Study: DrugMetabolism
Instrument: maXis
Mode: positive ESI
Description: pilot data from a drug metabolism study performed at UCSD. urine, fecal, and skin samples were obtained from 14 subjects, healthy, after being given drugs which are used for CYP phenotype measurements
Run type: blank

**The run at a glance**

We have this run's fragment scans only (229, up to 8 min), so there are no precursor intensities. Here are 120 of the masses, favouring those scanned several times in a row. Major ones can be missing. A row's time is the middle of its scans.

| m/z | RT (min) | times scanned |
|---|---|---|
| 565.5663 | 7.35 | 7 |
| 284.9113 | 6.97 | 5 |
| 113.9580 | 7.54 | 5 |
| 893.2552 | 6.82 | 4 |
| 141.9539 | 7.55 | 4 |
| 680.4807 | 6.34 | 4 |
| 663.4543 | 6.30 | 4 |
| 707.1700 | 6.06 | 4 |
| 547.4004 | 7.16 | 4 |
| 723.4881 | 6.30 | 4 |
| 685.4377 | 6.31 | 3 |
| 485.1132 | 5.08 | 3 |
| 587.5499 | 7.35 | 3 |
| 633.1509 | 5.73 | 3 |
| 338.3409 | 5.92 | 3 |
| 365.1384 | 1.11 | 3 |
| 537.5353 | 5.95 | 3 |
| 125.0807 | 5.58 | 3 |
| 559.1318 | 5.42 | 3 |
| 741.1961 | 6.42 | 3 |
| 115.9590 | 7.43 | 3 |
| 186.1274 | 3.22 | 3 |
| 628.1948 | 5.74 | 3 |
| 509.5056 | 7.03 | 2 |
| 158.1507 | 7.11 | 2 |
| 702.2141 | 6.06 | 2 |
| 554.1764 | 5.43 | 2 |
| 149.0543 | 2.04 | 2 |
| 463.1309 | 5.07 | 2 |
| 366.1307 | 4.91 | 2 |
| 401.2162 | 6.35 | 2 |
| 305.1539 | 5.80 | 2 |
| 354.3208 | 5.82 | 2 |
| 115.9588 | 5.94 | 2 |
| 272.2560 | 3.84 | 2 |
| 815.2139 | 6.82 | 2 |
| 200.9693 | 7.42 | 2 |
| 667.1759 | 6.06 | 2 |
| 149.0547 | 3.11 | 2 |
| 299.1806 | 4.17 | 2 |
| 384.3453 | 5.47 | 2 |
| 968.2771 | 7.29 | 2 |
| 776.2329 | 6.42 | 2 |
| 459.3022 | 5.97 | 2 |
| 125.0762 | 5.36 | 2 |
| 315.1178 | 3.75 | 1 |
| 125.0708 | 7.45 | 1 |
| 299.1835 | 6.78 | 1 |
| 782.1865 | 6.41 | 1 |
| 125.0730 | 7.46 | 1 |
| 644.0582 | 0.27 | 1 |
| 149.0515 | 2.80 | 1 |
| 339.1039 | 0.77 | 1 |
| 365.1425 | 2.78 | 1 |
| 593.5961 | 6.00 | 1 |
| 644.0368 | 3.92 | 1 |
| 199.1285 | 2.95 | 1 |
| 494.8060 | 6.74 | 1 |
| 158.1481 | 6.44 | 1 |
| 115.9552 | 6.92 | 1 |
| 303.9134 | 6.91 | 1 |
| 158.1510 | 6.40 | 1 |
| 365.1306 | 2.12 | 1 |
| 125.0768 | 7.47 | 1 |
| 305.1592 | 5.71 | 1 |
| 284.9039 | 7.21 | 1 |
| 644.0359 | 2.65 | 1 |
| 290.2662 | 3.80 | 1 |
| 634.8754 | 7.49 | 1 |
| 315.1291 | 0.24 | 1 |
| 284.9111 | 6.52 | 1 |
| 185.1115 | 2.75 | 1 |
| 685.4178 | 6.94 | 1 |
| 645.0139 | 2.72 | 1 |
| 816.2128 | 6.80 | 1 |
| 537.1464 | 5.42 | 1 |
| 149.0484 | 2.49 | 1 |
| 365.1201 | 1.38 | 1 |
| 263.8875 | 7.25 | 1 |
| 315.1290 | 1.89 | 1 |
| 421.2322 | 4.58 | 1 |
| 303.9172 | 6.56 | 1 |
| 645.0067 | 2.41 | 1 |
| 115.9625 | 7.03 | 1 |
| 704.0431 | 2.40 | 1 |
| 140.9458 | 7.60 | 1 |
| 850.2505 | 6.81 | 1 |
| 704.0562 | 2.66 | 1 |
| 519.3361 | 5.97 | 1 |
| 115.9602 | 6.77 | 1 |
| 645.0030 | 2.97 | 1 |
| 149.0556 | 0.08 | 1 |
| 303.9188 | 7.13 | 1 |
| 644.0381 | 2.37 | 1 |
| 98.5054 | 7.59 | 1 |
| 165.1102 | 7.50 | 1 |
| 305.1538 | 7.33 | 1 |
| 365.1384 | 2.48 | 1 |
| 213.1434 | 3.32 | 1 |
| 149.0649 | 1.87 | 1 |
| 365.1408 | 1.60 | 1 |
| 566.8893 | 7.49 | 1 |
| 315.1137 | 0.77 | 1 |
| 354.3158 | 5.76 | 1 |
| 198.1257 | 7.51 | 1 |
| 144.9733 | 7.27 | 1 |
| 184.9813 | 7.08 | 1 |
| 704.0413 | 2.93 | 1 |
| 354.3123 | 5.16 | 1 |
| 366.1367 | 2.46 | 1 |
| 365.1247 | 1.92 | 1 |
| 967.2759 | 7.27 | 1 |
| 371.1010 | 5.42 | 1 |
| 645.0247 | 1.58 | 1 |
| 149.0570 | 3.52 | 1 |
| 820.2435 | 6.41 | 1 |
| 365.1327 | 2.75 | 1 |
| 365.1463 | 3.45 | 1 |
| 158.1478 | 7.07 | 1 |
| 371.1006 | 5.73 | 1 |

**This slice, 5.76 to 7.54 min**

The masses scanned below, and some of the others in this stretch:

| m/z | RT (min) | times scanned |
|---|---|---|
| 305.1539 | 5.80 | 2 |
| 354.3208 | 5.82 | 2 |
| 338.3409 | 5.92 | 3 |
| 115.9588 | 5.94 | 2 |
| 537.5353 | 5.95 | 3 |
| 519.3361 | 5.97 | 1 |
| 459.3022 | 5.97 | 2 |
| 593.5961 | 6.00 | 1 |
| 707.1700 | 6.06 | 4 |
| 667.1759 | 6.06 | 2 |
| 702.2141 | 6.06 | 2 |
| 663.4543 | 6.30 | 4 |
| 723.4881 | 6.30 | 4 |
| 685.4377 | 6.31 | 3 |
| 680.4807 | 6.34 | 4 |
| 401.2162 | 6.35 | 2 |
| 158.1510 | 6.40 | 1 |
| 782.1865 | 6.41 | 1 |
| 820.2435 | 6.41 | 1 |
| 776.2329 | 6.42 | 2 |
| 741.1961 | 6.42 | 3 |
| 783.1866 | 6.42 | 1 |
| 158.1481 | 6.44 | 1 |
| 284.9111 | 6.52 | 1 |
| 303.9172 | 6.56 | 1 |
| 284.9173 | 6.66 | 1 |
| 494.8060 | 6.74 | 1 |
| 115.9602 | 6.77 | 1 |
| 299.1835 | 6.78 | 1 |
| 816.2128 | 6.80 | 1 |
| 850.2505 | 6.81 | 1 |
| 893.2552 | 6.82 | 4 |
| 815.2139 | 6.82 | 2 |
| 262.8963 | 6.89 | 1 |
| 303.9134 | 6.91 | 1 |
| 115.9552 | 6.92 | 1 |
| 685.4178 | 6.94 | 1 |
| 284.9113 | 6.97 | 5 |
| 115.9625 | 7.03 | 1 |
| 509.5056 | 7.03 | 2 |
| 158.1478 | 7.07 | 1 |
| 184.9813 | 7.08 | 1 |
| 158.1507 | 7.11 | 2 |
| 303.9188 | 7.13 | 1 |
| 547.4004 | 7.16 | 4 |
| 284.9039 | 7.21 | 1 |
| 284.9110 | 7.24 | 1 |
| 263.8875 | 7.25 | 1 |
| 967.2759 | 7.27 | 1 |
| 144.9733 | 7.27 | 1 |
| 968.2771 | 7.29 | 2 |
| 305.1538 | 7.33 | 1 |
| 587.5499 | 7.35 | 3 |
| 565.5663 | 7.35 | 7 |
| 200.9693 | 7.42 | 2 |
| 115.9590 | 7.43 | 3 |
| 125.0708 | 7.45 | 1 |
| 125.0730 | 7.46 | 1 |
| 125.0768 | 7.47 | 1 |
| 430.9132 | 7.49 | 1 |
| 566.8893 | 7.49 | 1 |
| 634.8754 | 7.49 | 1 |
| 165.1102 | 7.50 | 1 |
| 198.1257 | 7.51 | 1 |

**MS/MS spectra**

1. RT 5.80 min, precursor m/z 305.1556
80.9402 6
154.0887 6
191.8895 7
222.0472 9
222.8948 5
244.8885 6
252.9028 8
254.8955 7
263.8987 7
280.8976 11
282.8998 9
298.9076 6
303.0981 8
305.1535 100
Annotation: Best ion formula, uncertain: C16H22ClN4+. A better scan would help confirm this.

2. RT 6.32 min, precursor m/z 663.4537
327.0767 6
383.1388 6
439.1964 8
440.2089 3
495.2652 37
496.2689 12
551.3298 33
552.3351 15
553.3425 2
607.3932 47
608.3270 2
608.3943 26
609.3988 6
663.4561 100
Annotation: Neutral formula C42H63O4P ([M+H]+); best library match Tris(2,4-di-tert-butylphenyl)phosphate, SMILES CC(C)(C)c1ccc(OP(=O)(Oc2ccc(C(C)(C)C)cc2C(C)(C)C)Oc2ccc(C(C)(C)C)cc2C(C)(C)C)c(C(C)(C)C)c1. Stereochemistry is not determined. Compound class: Organic acids and derivatives / Organic phosphoric acids and derivatives.
Fragment ions:
383.1388: C22H24O4P+
495.2652: C30H40O4P+
551.3298: C34H48O4P+
607.3932: C38H56O4P+ loss of C4H8
663.4561: precursor

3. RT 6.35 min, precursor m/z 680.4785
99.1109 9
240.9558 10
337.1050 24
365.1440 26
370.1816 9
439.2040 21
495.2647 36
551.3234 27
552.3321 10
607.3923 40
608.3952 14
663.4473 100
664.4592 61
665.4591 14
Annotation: Appears at about the same time as scan 2, and together they fit one molecule, C42H63O4P, as [M+H]+ there and [M+NH4]+ here. Likely Tris(2,4-di-tert-butylphenyl)phosphate, CC(C)(C)c1ccc(OP(=O)(Oc2ccc(C(C)(C)C)cc2C(C)(C)C)Oc2ccc(C(C)(C)C)cc2C(C)(C)C)c(C(C)(C)C)c1 (C42H63O4P, [M+NH4]+).
Fragment ions:
439.2040: C26H32O4P+
495.2647: C30H40O4P+
551.3234: C34H48O4P+
607.3923: C38H56O4P+ loss of C4H11N
663.4473: C42H64O4P+ loss of NH3
Candidates for C42H63O4P [M+NH4]+, with the chance of each:
Tris(2,4-di-tert-butylphenyl)phosphate, CC(C)(C)c1ccc(OP(=O)(Oc2ccc(C(C)(C)C)cc2C(C)(C)C)Oc2ccc(C(C)(C)C)cc2C(C)(C)C)c(C(C)(C)C)c1 (0.78)
other (0.22)

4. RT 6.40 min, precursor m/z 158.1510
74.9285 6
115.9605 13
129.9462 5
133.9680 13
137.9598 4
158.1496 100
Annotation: Likely inorganic or metal-containing ion. A better scan would help confirm this.

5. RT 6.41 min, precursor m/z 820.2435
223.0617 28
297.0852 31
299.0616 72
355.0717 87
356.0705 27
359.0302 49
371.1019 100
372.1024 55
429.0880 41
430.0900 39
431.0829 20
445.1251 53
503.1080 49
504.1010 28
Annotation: Likely siloxane background ion. A better scan would help confirm this.

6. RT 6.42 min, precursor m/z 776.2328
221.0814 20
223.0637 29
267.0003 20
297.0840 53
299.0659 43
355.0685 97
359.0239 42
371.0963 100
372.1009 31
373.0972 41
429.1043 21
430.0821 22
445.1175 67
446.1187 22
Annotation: Likely siloxane background ion. A better scan would help confirm this.

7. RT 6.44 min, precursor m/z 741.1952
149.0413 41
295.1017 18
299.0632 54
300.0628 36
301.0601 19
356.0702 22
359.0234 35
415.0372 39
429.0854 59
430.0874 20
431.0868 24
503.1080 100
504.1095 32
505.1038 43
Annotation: Likely siloxane background ion.

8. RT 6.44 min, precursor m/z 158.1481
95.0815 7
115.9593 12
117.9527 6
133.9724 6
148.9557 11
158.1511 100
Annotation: Likely inorganic or metal-containing ion. A better scan would help confirm this.

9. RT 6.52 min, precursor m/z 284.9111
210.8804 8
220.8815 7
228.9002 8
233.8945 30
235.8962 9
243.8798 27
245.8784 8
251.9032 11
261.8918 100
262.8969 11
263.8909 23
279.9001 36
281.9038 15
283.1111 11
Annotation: Likely inorganic or metal-containing ion. A better scan would help confirm this.

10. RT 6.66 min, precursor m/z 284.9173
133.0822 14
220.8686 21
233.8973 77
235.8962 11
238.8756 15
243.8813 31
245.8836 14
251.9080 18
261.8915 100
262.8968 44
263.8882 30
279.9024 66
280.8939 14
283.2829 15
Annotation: Likely inorganic or metal-containing ion.

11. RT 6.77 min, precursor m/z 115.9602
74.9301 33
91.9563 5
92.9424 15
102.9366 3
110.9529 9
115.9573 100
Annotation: Likely inorganic or metal-containing ion.

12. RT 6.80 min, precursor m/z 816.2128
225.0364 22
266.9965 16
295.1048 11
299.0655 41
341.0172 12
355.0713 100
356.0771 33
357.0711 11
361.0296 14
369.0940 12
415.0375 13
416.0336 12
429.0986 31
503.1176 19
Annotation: Likely siloxane background ion. A better scan would help confirm this.

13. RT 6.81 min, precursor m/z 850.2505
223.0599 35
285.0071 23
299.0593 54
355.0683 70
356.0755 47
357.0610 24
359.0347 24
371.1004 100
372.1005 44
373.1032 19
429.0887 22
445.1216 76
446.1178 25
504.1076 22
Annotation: Likely siloxane background ion. A better scan would help confirm this.

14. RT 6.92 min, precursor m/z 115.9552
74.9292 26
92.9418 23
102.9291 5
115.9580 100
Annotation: Likely inorganic or metal-containing ion. A better scan would help confirm this.

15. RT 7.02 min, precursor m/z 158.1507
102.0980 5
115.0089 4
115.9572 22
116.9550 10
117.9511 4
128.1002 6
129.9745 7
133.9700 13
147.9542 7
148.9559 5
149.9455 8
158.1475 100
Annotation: Likely inorganic or metal-containing ion. A better scan would help confirm this.

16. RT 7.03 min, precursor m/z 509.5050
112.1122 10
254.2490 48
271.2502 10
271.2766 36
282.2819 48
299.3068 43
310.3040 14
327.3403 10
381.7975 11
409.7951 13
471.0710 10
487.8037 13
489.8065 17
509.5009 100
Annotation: Ion formula C32H65N2O2+; adduct and structure open. A better scan would help confirm this.

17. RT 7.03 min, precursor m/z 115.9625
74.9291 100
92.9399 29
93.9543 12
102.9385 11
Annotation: Likely inorganic or metal-containing ion. A better scan would help confirm this.

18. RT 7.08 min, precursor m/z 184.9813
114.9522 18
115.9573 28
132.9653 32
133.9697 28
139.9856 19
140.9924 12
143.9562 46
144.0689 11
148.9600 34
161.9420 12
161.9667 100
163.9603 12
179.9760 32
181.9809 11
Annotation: Likely inorganic or metal-containing ion.

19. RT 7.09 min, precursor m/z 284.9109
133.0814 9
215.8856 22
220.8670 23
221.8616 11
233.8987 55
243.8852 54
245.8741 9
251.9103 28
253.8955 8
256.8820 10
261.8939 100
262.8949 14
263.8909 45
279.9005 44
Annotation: Likely inorganic or metal-containing ion. A better scan would help confirm this.

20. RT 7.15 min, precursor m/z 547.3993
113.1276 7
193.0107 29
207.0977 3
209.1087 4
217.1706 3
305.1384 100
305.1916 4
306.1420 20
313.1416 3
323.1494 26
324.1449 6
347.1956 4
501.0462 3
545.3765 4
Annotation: Ion C33H55O6+, likely [M+H]+ of C33H54O6; structure open. Likely class: Benzene and substituted derivatives.
Fragment ions:
193.0107: C9H5O5+
305.1384: C17H21O5+
323.1494: C17H23O6+

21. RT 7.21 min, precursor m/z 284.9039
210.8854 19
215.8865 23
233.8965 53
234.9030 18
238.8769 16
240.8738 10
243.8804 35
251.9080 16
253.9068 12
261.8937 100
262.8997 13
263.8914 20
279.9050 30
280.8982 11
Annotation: Likely inorganic or metal-containing ion.

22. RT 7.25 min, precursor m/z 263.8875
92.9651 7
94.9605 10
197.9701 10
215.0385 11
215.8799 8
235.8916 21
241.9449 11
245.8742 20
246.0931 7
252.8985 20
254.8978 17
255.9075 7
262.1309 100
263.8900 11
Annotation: Precursor loses H2O to 245.8742, CO to 235.8916.

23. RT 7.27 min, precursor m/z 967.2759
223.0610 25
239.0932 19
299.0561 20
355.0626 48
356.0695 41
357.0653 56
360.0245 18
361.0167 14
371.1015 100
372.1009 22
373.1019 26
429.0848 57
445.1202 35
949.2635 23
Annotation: Likely siloxane background ion. A better scan would help confirm this.

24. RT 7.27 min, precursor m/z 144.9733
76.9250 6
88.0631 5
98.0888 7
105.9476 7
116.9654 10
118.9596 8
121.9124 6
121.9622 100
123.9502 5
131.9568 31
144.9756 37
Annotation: Likely inorganic or metal-containing ion.

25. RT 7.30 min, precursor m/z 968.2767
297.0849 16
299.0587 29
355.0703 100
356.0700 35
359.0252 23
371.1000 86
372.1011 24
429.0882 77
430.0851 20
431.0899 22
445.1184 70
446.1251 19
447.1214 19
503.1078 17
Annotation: Likely siloxane background ion.

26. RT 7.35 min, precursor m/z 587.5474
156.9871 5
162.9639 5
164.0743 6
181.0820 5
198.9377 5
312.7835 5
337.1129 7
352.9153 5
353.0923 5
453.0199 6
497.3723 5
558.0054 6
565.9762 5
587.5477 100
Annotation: Ion formula C36H72N2NaO2+; adduct and structure open. Another ion of the same compound would help confirm this.

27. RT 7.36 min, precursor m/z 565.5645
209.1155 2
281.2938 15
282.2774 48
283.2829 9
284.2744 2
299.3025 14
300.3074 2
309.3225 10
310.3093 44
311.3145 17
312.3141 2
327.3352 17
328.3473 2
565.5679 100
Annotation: Likely N-[2-(hexadecanoylamino)ethyl]octadecanamide, CCCCCCCCCCCCCCCCCC(=O)NCCNC(=O)CCCCCCCCCCCCCCC or a close isomer (C36H72N2O2, [M+H]+).
Fragment ions:
281.2938: C18H37N2+
282.2774: C18H36NO+
299.3025: C18H39N2O+
309.3225: C20H41N2+
310.3093: C20H40NO+
327.3352: C20H43N2O+
565.5679: precursor

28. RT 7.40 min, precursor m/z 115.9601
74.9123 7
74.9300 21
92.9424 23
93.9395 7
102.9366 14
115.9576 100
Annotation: Likely inorganic or metal-containing ion. A better scan would help confirm this.

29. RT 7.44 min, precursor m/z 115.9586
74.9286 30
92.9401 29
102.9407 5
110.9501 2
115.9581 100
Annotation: Likely inorganic or metal-containing ion.

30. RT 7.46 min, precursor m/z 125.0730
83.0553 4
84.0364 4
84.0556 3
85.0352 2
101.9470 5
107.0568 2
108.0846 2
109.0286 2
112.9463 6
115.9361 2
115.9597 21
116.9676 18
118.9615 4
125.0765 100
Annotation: Likely inorganic or metal-containing ion. A better scan would help confirm this.

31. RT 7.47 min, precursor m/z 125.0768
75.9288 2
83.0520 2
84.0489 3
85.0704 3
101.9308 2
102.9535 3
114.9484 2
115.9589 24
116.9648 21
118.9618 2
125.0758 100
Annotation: Likely inorganic or metal-containing ion.

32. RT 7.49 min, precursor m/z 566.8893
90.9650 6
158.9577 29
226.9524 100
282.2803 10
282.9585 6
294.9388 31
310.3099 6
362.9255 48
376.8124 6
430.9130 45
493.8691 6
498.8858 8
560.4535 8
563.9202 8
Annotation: Likely salt cluster ion.

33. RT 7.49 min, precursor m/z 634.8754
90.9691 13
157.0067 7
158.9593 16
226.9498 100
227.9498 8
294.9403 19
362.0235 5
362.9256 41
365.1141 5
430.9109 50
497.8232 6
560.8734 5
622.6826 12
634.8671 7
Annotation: Likely salt cluster ion.

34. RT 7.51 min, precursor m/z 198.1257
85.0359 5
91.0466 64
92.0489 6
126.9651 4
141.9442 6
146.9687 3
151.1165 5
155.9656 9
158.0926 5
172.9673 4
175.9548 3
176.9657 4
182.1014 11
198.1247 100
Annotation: Ion formula C14H16N+; adduct and structure open. A better scan would help confirm this.

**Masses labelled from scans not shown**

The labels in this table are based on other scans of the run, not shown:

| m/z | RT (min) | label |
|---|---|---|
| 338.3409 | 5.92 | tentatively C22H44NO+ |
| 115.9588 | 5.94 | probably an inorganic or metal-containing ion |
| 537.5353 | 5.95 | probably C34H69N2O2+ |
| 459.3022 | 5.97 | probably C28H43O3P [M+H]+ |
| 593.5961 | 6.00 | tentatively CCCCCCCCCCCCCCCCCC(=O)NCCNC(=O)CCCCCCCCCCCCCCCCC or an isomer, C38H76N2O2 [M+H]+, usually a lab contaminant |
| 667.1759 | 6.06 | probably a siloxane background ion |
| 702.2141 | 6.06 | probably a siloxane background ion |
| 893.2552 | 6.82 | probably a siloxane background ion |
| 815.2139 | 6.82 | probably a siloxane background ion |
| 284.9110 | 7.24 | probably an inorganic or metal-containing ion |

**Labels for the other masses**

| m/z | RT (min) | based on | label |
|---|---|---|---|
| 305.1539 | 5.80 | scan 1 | tentatively C16H22ClN4+ |
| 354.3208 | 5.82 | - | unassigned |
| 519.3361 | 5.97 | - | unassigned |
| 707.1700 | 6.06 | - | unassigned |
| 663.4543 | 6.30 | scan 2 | putatively Tris(2,4-di-tert-butylphenyl)phosphate, C42H63O4P [M+H]+, usually a lab contaminant |
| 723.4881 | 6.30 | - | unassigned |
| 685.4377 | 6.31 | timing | probably [M+Na]+ of the molecule that gives 663.4543 (putatively Tris(2,4-di-tert-butylphenyl)phosphate), usually a lab contaminant |
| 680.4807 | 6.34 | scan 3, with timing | probably [M+NH4]+ of the molecule that gives 663.4543 (putatively Tris(2,4-di-tert-butylphenyl)phosphate), usually a lab contaminant |
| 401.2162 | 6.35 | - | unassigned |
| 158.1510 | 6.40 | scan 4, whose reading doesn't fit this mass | unassigned |
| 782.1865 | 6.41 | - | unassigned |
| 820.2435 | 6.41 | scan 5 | probably a siloxane background ion |
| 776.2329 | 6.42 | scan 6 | probably a siloxane background ion |
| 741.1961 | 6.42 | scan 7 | probably a siloxane background ion |
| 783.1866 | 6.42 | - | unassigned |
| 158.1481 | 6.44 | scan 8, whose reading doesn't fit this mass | unassigned |
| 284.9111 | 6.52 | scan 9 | probably an inorganic or metal-containing ion |
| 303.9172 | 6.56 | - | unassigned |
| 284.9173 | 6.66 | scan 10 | probably an inorganic or metal-containing ion |
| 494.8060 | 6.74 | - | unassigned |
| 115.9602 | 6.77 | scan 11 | probably an inorganic or metal-containing ion |
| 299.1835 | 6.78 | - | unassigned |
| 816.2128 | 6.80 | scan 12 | probably a siloxane background ion |
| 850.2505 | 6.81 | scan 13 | probably a siloxane background ion |
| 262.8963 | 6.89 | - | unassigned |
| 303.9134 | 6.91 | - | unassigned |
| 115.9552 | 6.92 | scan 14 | probably an inorganic or metal-containing ion |
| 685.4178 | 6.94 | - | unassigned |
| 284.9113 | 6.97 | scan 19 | probably an inorganic or metal-containing ion |
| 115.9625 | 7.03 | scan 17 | probably an inorganic or metal-containing ion |
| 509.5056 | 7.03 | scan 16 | probably C32H65N2O2+ |
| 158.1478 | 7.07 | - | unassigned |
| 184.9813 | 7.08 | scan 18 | probably an inorganic or metal-containing ion |
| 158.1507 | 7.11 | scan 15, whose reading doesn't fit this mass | unassigned |
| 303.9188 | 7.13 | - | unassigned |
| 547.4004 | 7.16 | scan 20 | probably C33H54O6 [M+H]+ |
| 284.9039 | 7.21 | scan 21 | probably an inorganic or metal-containing ion |
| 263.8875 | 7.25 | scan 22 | unassigned |
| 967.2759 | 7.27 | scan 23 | probably a siloxane background ion |
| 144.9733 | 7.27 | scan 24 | probably an inorganic or metal-containing ion |
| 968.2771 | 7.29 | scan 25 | probably a siloxane background ion |
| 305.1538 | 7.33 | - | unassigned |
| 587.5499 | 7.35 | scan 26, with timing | probably [M+Na]+ of the molecule that gives 565.5663 (likely N-[2-(hexadecanoylamino)ethyl]octadecanamide or an isomer), usually a lab contaminant |
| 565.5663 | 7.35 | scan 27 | likely N-[2-(hexadecanoylamino)ethyl]octadecanamide or an isomer, C36H72N2O2 [M+H]+, usually a lab contaminant |
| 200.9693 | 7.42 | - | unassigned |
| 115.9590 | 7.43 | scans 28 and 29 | probably an inorganic or metal-containing ion |
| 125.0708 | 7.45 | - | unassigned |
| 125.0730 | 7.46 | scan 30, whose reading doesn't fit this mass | unassigned |
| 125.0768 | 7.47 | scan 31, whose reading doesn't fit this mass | unassigned |
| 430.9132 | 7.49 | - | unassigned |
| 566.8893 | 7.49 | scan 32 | probably a salt cluster ion |
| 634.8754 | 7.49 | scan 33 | probably a salt cluster ion |
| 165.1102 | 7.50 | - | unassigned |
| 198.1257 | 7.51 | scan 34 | probably C14H16N+ |

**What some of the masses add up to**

- At 6.30 min, 3 masses probably come from one molecule, putatively Tris(2,4-di-tert-butylphenyl)phosphate (C42H63O4P), usually a lab contaminant: 663.4543 [M+H]+, 685.4377 [M+Na]+ and 680.4807 [M+NH4]+.
- At 7.35 min, 2 masses probably come from one molecule, likely N-[2-(hexadecanoylamino)ethyl]octadecanamide or an isomer (C36H72N2O2), usually a lab contaminant: 565.5663 [M+H]+ and 587.5499 [M+Na]+.